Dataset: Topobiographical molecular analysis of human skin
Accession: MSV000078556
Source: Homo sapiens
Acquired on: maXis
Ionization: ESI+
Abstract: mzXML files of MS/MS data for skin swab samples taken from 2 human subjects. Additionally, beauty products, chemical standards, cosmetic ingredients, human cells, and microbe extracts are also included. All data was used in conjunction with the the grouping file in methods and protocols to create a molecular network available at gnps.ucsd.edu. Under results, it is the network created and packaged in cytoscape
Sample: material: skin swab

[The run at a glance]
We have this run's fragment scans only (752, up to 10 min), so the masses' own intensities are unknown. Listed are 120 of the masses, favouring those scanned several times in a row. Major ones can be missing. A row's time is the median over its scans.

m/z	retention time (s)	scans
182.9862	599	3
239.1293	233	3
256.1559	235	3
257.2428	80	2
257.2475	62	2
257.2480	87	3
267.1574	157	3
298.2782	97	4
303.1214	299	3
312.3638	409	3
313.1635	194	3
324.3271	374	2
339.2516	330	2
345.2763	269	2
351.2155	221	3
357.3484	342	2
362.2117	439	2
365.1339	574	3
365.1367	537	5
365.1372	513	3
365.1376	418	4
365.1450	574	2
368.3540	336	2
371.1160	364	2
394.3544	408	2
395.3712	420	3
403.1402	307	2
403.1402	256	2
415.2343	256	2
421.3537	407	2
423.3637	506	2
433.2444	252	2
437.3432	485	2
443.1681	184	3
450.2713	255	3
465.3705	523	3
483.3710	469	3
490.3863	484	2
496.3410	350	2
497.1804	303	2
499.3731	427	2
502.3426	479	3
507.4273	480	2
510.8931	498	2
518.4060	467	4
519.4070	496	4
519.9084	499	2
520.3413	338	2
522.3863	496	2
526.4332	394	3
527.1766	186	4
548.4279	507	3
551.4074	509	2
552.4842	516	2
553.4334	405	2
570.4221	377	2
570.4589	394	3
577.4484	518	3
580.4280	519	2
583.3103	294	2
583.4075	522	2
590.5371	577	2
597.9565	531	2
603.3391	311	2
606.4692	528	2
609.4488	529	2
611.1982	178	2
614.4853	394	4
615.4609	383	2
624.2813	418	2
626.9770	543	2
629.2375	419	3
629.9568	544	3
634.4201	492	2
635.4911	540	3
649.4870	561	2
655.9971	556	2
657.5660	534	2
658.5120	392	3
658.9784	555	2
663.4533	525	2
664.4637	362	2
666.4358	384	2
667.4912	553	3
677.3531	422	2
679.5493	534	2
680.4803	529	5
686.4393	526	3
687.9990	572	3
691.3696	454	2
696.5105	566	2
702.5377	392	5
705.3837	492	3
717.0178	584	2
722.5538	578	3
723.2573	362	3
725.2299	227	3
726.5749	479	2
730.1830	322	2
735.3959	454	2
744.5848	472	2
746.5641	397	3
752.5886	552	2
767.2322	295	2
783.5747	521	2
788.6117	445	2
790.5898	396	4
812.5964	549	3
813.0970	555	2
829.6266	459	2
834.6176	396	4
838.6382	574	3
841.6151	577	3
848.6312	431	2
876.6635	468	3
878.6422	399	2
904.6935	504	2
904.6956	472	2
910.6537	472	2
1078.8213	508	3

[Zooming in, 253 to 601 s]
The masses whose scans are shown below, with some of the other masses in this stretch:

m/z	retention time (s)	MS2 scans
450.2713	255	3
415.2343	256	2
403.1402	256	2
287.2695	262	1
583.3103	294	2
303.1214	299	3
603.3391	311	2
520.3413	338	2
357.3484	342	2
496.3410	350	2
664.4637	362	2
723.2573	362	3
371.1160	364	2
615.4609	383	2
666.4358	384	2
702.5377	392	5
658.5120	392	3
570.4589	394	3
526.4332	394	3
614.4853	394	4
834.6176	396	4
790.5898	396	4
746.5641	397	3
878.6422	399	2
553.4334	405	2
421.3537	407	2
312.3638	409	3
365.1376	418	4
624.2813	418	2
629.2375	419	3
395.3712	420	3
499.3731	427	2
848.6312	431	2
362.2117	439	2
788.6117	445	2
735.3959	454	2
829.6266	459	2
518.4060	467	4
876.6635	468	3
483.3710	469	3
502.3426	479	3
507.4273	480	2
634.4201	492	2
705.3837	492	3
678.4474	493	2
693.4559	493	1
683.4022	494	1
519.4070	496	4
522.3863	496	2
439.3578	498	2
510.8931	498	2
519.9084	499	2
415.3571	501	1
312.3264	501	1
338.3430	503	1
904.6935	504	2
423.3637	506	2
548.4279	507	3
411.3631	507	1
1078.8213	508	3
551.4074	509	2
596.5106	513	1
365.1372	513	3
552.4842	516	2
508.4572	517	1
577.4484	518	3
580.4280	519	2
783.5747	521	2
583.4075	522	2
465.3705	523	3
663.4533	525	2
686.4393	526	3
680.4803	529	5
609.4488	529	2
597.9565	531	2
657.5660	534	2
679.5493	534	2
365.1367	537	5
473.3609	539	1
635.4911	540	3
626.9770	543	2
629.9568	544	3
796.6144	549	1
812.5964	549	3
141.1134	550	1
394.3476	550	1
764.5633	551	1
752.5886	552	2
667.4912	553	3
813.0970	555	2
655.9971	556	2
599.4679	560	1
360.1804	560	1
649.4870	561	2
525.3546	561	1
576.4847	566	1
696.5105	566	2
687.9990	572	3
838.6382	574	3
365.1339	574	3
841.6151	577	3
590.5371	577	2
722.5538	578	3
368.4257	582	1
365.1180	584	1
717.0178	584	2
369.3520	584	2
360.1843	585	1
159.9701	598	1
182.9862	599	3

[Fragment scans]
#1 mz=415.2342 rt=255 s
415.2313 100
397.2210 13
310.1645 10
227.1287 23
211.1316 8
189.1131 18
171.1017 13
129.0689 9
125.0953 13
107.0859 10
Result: The ion is C21H35O8+. May be an in-source fragment.
Fragment ions: 107.0859 C8H11+; 125.0953 C8H13O+; 129.0689 C10H9+; 171.1017 C9H15O3+; 189.1131 C9H17O4+; 211.1316 C12H19O3+; 227.1287 C12H19O4+ (loss of C9H16O4); 397.2210 C21H33O7+ (loss of H2O)

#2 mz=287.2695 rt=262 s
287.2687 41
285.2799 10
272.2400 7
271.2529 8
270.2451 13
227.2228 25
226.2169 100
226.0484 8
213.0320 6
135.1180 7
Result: The ion is C16H35N2O2+.
Candidates for C16H34N2O2 [M+H]+, with the chance of each: 17% N-[2-(2-hydroxyethylamino)ethyl]dodecanamide, CCCCCCCCCCCC(=O)NCCNCCO; 9% N-[2-(2-aminoethoxy)ethyl]dodecanamide, CCCCCCCCCCCC(=O)NCCOCCN; 3% 2-(dodecanoylamino)-N,N-dimethylethanamine oxide, CCCCCCCCCCCC(=O)NCC[N+](C)(C)[O-]; 71% other
Fragment ions: 135.1180 C10H15+; 226.2169 C14H28NO+ (loss of C2H7NO); 287.2687 precursor

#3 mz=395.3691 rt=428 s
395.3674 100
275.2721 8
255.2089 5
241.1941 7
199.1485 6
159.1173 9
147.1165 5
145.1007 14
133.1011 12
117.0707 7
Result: The ion is C29H47+. Likely class: Steroids and steroid derivatives.
Fragment ions: 117.0707 C9H9+; 133.1011 C10H13+; 145.1007 C11H13+; 147.1165 C11H15+; 159.1173 C12H15+; 199.1485 C15H19+ (loss of C14H28); 241.1941 C18H25+ (loss of C11H22); 255.2089 C19H27+ (loss of C10H20); 275.2721 C20H35+ (loss of C9H12); 395.3674 precursor

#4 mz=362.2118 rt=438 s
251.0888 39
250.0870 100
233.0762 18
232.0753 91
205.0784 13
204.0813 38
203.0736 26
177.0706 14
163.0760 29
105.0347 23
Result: Octocrylene, CCCCC(CC)COC(=O)C(C#N)=C(c1ccccc1)c1ccccc1 or a close isomer (C24H27NO2, [M+H]+). Likely class: Benzene and substituted derivatives.
Candidates for C24H27NO2 [M+H]+, with the chance of each: 28% Octocrylene, CCCCC(CC)COC(=O)C(C#N)=C(c1ccccc1)c1ccccc1; 4% octan-2-yl 2-cyano-3,3-diphenylprop-2-enoate, CCCCCCC(C)OC(=O)C(C#N)=C(c1ccccc1)c1ccccc1; 68% other
Fragment ions: 105.0347 C7H5O+; 163.0760 C10H11O2+ (loss of C14H17N); 177.0706 C14H9+ (loss of C10H19NO2); 204.0813 C15H10N+ (loss of C9H18O2); 232.0753 C16H10NO+ (loss of C8H18O); 250.0870 C16H12NO2+ (loss of C8H16)

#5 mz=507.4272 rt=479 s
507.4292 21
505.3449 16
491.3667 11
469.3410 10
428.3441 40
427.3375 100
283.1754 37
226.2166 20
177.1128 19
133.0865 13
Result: The ion is C28H59O7+. Another ion of the same compound would help confirm this.
Fragment ions: 283.1754 C12H27O7+; 427.3375 C25H47O5+

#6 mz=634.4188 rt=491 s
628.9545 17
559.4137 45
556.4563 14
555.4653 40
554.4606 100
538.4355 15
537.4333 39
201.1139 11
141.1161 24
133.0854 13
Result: Ion formula probably C29H64NO11S+. A better scan would help confirm this.

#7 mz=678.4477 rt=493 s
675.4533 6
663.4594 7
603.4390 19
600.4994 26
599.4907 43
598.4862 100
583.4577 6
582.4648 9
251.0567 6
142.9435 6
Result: Ion formula probably C31H68NO12S+. Another ion of the same compound would help confirm this.

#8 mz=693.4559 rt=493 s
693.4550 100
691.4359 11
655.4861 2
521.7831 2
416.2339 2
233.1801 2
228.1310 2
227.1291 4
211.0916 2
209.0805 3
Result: The ion is C37H66NaO10+. Another ion of the same compound would help confirm this.

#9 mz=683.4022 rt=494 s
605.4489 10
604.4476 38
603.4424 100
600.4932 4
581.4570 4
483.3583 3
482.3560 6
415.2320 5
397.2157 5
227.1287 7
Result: Ion C31H64NaO12S+, likely [M+Na]+ of C31H64O12S; structure open. A better scan would help confirm this.
Candidates for C31H64O12S [M+Na]+, with the chance of each: 15% CCCCCCCCCCCCCCCOCCOCCOCCOCCOCCOCCOCCOCCOS(=O)(=O)O (in silico); 85% other
Fragment ions: 227.1287 C12H19O4+; 603.4424 C31H64NaO9+ (loss of SO3)

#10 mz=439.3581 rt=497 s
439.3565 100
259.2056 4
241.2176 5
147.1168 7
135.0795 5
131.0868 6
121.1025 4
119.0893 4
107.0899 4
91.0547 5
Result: Ion formula probably C30H47O2+.

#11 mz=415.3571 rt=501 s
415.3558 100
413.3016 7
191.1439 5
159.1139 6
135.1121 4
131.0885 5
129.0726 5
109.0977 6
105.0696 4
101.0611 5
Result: Ion formula probably C28H47O2+.

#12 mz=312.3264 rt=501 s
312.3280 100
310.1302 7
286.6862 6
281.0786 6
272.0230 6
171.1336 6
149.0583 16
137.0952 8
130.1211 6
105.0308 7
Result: Ion formula probably C20H42NO+. The call may need more than this one scan.

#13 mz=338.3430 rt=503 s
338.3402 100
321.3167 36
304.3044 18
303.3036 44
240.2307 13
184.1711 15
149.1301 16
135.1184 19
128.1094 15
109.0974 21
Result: Likely the lipid FA 22:1 amide (C22H43NO, [M+H]+).

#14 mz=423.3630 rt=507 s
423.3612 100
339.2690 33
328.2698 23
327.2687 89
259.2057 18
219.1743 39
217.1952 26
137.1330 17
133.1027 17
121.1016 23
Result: Ion C30H47O+, likely [M+H]+ of C30H46O; structure open.
Fragment ions: 121.1016 C9H13+; 137.1330 C10H17+; 217.1952 C16H25+; 219.1743 C15H23O+; 259.2057 C18H27O+ (loss of C12H20); 327.2687 C23H35O+ (loss of C7H12); 339.2690 C24H35O+ (loss of C6H12); 423.3612 precursor

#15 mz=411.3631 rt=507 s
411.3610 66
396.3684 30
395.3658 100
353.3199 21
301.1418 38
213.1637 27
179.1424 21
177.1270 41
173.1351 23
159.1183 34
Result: Ion formula probably C29H47O+.

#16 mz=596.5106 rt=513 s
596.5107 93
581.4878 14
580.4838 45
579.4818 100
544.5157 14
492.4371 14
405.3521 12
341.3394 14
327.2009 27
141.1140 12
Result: Ion C32H70NO8+, likely [M+NH4]+ of C32H66O8; structure open. Likely class: Organooxygen compounds. A better scan would help confirm this.
Candidates for C32H66O8 [M+NH4]+, with the chance of each: 43% CCCCCCCCCCCCCCCCCCOCCOCCOCCOCCOCCOCCOCCO; 57% other
Fragment ions: 327.2009 C14H31O8+; 405.3521 C23H49O5+ (loss of C9H21NO3); 492.4371 C31H58NO3+; 579.4818 C32H67O8+ (loss of NH3); 596.5107 precursor

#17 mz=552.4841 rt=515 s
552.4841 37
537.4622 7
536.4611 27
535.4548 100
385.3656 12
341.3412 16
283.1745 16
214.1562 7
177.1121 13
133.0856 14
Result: Ion C30H66NO7+, likely [M+NH4]+ of C30H62O7; structure open. Likely class: Organooxygen compounds. A better scan would help confirm this.
Candidates for C30H62O7 [M+NH4]+, with the chance of each: 39% CCCCCCCCCCCCCCCCCCOCCOCCOCCOCCOCCOCCO; 61% other
Fragment ions: 214.1562 C15H20N+; 283.1745 C12H27O7+; 535.4548 C30H63O7+ (loss of NH3); 552.4841 precursor

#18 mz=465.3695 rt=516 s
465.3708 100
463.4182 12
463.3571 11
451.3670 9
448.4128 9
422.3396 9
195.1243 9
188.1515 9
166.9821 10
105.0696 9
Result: Ion formula probably C30H50NaO2+. Another ion of the same compound would help confirm this.

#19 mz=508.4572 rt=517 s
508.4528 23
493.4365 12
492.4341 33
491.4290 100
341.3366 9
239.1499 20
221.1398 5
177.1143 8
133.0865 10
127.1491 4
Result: Ion C28H62NO6+, likely [M+NH4]+ of C28H58O6; structure open. Likely class: Organooxygen compounds. A better scan would help confirm this.
Candidates for C28H58O6 [M+NH4]+, with the chance of each: 36% 2-[2-[2-[2-(2-octadecoxyethoxy)ethoxy]ethoxy]ethoxy]ethanol, CCCCCCCCCCCCCCCCCCOCCOCCOCCOCCOCCO; 64% other
Fragment ions: 127.1491 C9H19+; 491.4290 C28H59O6+ (loss of NH3); 508.4528 precursor

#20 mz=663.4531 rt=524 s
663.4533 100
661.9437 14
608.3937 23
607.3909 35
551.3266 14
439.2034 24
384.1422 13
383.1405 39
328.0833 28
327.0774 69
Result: Ion formula probably C42H64O4P+.
Candidates for C42H63O4P [M+H]+, with the chance of each: 14% Tris(2,4-di-tert-butylphenyl)phosphate, CC(C)(C)c1ccc(OP(=O)(Oc2ccc(C(C)(C)C)cc2C(C)(C)C)Oc2ccc(C(C)(C)C)cc2C(C)(C)C)c(C(C)(C)C)c1; 3% tris[4-(2,4,4-trimethylpentan-2-yl)phenyl] phosphate, CC(C)(C)CC(C)(C)c1ccc(OP(=O)(Oc2ccc(C(C)(C)CC(C)(C)C)cc2)Oc2ccc(C(C)(C)CC(C)(C)C)cc2)cc1; 83% other
Fragment ions: 383.1405 C22H24O4P+; 439.2034 C26H32O4P+; 551.3266 C34H48O4P+ (loss of C8H16); 607.3909 C38H56O4P+ (loss of C4H8); 663.4533 precursor

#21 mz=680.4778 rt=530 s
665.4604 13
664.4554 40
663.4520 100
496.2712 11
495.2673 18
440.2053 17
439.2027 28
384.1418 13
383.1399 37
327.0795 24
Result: Likely Tris(2,4-di-tert-butylphenyl)phosphate, CC(C)(C)c1ccc(OP(=O)(Oc2ccc(C(C)(C)C)cc2C(C)(C)C)Oc2ccc(C(C)(C)C)cc2C(C)(C)C)c(C(C)(C)C)c1 (C42H63O4P, [M+NH4]+).
Candidates for C42H63O4P [M+NH4]+, with the chance of each: 83% Tris(2,4-di-tert-butylphenyl)phosphate, CC(C)(C)c1ccc(OP(=O)(Oc2ccc(C(C)(C)C)cc2C(C)(C)C)Oc2ccc(C(C)(C)C)cc2C(C)(C)C)c(C(C)(C)C)c1; 17% other
Fragment ions: 383.1399 C22H24O4P+; 439.2027 C26H32O4P+; 495.2673 C30H40O4P+ (loss of C12H27N); 663.4520 C42H64O4P+ (loss of NH3)

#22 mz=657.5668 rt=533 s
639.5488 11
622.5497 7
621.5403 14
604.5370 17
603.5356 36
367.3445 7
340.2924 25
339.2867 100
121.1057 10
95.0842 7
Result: Ion formula probably C39H77O7+.
Fragment ions: 95.0842 C7H11+; 339.2867 C21H39O3+; 603.5356 C39H71O4+ (loss of 3 H2O); 621.5403 C39H73O5+ (loss of 2 H2O); 639.5488 C39H75O6+ (loss of H2O)

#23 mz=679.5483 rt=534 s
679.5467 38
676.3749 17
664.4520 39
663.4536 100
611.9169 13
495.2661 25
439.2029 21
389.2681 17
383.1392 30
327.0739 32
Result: Ion formula probably C39H76NaO7+. Another ion of the same compound would help confirm this. Much of the strong signal is not assigned to this ion.

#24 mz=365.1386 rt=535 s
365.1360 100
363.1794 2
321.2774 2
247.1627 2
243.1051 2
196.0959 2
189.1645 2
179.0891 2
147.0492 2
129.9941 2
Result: Ion formula probably C20H22NaO5+. A better scan would help confirm this.

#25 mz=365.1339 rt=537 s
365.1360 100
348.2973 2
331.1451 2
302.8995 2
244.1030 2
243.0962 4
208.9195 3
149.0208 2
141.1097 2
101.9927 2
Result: Ion formula probably C20H22NaO5+. A better scan would help confirm this.
Fragment ions: 243.0962 C13H16NaO3+ (loss of C7H6O2); 365.1360 precursor

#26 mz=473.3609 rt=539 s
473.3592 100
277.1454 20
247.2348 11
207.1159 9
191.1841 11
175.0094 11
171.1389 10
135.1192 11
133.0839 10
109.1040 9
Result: Ion formula probably C28H50NaO4+. Another ion of the same compound would help confirm this.

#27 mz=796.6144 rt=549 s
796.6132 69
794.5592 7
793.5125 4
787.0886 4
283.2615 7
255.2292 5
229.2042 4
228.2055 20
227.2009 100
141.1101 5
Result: [M+NH4]+ of C42H82O12; a weak lead is CCCCCCCCCCCC(=O)OCCOCCOCCOCCOCCOCCOCCOCCOCCOC(=O)CCCCCCCCCCC or something close to it. A better scan would help confirm this.
Fragment ions: 227.2009 C14H27O2+; 255.2292 C16H31O2+; 283.2615 C18H35O2+; 796.6132 precursor

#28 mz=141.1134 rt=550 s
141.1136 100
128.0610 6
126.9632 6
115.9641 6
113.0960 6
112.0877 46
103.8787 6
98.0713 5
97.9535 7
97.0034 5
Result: [M+H]+ of C6H12N4; best candidate, uncertain: Methenamine, C1N2CN3CN1CN(C2)C3.
Candidates for C6H12N4 [M+H]+, with the chance of each: 53% Methenamine, C1N2CN3CN1CN(C2)C3; 27% 1,3,5,7-tetrazatricyclo[5.1.1.13,5]decane, C1N2CN1CN1CN(C1)C2; 7% 1,3,5-triazatricyclo[3.3.1.03,7]nonan-7-amine, NC12CN3CN(CN1C3)C2; 13% other
Fragment ions: 98.0713 C4H8N3+ (loss of C2H5N); 112.0877 C5H10N3+ (loss of CH3N); 141.1136 precursor

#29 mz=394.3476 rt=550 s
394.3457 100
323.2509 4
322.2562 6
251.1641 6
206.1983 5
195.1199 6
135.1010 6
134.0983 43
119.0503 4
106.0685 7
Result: Ion formula probably C28H44N+. A better scan would help confirm this.

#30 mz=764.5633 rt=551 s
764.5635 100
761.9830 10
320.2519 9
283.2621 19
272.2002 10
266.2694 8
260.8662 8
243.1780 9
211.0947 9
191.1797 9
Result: The ion is C42H79NNaO9+. Another ion of the same compound would help confirm this.

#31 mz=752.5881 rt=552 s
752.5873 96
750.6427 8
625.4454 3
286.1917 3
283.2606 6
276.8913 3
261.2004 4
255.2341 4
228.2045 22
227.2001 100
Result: Likely CCCCCCCCCCCC(=O)OCCOCCOCCOCCOCCOCCOCCOCCOC(=O)CCCCCCCCCCC or a close isomer (C40H78O11, [M+NH4]+). Likely class: Glycerolipids. A better scan would help confirm this.
Fragment ions: 227.2001 C14H27O2+; 283.2606 C18H35O2+; 752.5873 precursor

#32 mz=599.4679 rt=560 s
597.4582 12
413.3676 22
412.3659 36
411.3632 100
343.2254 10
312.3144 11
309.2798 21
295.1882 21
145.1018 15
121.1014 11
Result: Ion formula probably C38H63O5+.
Fragment ions: 121.1014 C9H13+; 145.1018 C11H13+; 295.1882 C17H27O4+; 309.2798 C20H37O2+; 343.2254 C22H31O3+; 411.3632 C29H47O+ (loss of C9H16O4)

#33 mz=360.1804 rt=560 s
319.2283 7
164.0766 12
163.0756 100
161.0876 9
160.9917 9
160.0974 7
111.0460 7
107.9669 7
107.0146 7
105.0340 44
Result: Likely Di(propylene glycol) dibenzoate, CC(COCC(C)OC(=O)c1ccccc1)OC(=O)c1ccccc1 or a close isomer (C20H22O5, [M+NH4]+). Likely class: Benzene and substituted derivatives.
Candidates for C20H22O5 [M+NH4]+, with the chance of each: 33% Di(propylene glycol) dibenzoate, CC(COCC(C)OC(=O)c1ccccc1)OC(=O)c1ccccc1; 14% 2-(2-benzoyloxypropoxy)propyl benzoate, CC(COC(=O)c1ccccc1)OCC(C)OC(=O)c1ccccc1; 6% 2-(1-benzoyloxypropan-2-yloxy)propyl benzoate, CC(COC(=O)c1ccccc1)OC(C)COC(=O)c1ccccc1; 4% 3-(3-benzoyloxypropoxy)propyl benzoate, O=C(OCCCOCCCOC(=O)c1ccccc1)c1ccccc1; 43% other
Fragment ions: 105.0340 C7H5O+; 160.0974 C7H14NO3+; 163.0756 C10H11O2+ (loss of C10H15NO3)

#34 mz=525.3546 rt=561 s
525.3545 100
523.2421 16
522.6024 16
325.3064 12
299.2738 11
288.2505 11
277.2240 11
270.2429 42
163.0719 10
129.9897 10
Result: Ion formula probably C31H50NaO5+. Another ion of the same compound would help confirm this.

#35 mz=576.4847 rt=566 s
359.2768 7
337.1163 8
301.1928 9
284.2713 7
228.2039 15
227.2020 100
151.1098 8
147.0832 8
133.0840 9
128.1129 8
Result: The ion is C32H66NO7+. A better scan would help confirm this.

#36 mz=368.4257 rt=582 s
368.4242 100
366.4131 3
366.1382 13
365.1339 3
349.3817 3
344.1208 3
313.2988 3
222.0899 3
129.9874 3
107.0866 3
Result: Ion formula probably C25H54N+.

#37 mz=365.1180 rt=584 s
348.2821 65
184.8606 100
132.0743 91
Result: Ion formula probably C16H22NaO8+. Another ion of the same compound would help confirm this.

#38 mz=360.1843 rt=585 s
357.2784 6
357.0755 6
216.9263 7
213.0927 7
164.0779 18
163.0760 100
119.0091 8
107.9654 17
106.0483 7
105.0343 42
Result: Likely Di(propylene glycol) dibenzoate, CC(COCC(C)OC(=O)c1ccccc1)OC(=O)c1ccccc1 or a close isomer (C20H22O5, [M+NH4]+). Likely class: Benzene and substituted derivatives.
Candidates for C20H22O5 [M+NH4]+, with the chance of each: 33% Di(propylene glycol) dibenzoate, CC(COCC(C)OC(=O)c1ccccc1)OC(=O)c1ccccc1; 14% 2-(2-benzoyloxypropoxy)propyl benzoate, CC(COC(=O)c1ccccc1)OCC(C)OC(=O)c1ccccc1; 6% 2-(1-benzoyloxypropan-2-yloxy)propyl benzoate, CC(COC(=O)c1ccccc1)OC(C)COC(=O)c1ccccc1; 4% 3-(3-benzoyloxypropoxy)propyl benzoate, O=C(OCCCOCCCOC(=O)c1ccccc1)c1ccccc1; 43% other
Fragment ions: 105.0343 C7H5O+; 163.0760 C10H11O2+ (loss of C10H15NO3)

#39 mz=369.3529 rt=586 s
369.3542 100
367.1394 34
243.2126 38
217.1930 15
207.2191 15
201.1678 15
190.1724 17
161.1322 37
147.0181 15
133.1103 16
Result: Ion formula probably C27H45+. A better scan would help confirm this.

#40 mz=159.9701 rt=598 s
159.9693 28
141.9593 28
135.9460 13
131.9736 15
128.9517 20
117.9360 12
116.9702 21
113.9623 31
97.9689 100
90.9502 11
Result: Reads as inorganic or metal-containing ion. A better scan would help confirm this.

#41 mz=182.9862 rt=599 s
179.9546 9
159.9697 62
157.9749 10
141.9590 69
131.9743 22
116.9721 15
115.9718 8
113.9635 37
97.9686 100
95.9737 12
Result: Reads as inorganic or metal-containing ion.

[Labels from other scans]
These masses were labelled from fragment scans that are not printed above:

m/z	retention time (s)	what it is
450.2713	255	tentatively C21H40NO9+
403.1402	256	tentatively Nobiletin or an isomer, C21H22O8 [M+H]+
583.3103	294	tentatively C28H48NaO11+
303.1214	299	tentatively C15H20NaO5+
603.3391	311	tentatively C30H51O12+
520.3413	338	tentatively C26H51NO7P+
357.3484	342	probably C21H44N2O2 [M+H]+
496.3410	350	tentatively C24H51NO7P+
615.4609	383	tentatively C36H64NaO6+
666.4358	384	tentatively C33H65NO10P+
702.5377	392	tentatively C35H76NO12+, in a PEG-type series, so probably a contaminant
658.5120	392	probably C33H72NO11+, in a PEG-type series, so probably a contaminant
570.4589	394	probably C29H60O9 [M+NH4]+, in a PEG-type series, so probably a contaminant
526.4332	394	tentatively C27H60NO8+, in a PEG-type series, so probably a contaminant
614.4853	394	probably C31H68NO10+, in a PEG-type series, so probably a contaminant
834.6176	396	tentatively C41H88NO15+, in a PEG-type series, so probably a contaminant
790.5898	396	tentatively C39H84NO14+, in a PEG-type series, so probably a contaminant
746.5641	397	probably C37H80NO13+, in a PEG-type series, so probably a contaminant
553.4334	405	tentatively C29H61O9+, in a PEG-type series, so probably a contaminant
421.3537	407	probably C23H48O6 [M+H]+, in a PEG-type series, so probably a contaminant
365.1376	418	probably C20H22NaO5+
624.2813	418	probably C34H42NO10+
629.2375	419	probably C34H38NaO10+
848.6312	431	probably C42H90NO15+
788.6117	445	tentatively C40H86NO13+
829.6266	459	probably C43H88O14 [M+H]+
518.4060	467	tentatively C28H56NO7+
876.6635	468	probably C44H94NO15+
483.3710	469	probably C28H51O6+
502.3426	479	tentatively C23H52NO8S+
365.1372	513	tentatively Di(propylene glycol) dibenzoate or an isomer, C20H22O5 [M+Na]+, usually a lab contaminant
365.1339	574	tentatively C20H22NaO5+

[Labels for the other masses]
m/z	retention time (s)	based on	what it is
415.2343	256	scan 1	probably C21H35O8+
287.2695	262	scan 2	C16H35N2O2+
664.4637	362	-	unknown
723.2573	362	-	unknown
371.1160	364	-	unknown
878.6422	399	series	probably a PEG-type polymer or detergent, one of a series with steps of C2H4O
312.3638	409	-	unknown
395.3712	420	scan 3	C29H47+
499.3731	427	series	probably a PEG-type polymer or detergent, one of a series with steps of C2H4O
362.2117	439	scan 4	Octocrylene or an isomer, C24H27NO2 [M+H]+, usually a lab contaminant
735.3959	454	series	probably a PEG-type polymer or detergent, one of a series with steps of C2H4O
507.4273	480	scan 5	probably C28H59O7+
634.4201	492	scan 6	tentatively C29H64NO11S+
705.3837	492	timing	probably [M+2Na-H]+ of the molecule that gives 683.4022 (C31H64O12S)
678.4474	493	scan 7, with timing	probably [M+NH4]+ of the molecule that gives 683.4022 (C31H64O12S)
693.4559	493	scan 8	probably C37H66NaO10+
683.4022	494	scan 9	probably C31H64O12S [M+Na]+
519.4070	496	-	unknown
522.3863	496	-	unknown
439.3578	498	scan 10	tentatively C30H47O2+
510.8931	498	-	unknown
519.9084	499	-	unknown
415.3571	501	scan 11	tentatively C28H47O2+
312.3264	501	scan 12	tentatively C20H42NO+
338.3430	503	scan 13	likely FA 22:1 amide, C22H43NO [M+H]+, usually a lab contaminant
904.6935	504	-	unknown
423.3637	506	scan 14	probably C30H46O [M+H]+
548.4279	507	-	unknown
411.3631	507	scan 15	tentatively C29H47O+
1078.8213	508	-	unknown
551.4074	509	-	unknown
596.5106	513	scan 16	probably C32H66O8 [M+NH4]+
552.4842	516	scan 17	probably C30H62O7 [M+NH4]+
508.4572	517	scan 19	probably C28H58O6 [M+NH4]+
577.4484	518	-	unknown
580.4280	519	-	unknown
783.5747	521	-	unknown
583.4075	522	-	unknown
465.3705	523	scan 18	tentatively C30H50NaO2+
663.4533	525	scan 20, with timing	probably [M+H]+ of the molecule that gives 680.4803 (likely Tris(2,4-di-tert-butylphenyl)phosphate), usually a lab contaminant
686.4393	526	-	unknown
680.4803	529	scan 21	likely Tris(2,4-di-tert-butylphenyl)phosphate, C42H63O4P [M+NH4]+, usually a lab contaminant
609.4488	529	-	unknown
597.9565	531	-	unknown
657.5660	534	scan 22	tentatively C39H77O7+
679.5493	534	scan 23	tentatively C39H76NaO7+ (the spectrum may be mixed)
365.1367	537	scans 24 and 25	tentatively C20H22NaO5+
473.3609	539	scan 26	tentatively C28H50NaO4+
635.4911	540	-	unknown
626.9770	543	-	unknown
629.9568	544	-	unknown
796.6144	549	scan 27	tentatively CCCCCCCCCCCC(=O)OCCOCCOCCOCCOCCOCCOCCOCCOCCOC(=O)CCCCCCCCCCC or an isomer, C42H82O12 [M+NH4]+, usually a lab contaminant
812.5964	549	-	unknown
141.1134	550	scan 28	tentatively Methenamine, C6H12N4 [M+H]+, usually a lab contaminant
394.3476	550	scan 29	tentatively C28H44N+
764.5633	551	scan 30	probably C42H79NNaO9+
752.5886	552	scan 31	likely CCCCCCCCCCCC(=O)OCCOCCOCCOCCOCCOCCOCCOCCOC(=O)CCCCCCCCCCC or an isomer, C40H78O11 [M+NH4]+, usually a lab contaminant
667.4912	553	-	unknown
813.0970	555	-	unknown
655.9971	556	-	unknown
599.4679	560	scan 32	tentatively C38H63O5+
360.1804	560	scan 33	likely Di(propylene glycol) dibenzoate or an isomer, C20H22O5 [M+NH4]+, usually a lab contaminant
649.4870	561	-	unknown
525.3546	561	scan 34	tentatively C31H50NaO5+
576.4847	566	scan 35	probably C32H66NO7+
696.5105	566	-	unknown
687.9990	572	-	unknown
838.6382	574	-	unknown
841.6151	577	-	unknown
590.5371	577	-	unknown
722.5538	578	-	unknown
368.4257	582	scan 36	tentatively C25H54N+
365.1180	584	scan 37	tentatively C16H22NaO8+
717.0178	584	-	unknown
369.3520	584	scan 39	tentatively C27H45+
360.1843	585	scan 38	likely Di(propylene glycol) dibenzoate or an isomer, C20H22O5 [M+NH4]+, usually a lab contaminant
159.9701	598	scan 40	probably an inorganic or metal-containing ion
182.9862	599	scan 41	probably an inorganic or metal-containing ion

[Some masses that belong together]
- At 494 s, 3 masses probably come from one molecule, C31H64O12S: 683.4022 [M+Na]+, 678.4474 [M+NH4]+ and 705.3837 [M+2Na-H]+.
- At 529 s, 2 masses probably come from one molecule, likely Tris(2,4-di-tert-butylphenyl)phosphate (C42H63O4P), usually a lab contaminant: 680.4803 [M+NH4]+ and 663.4533 [M+H]+.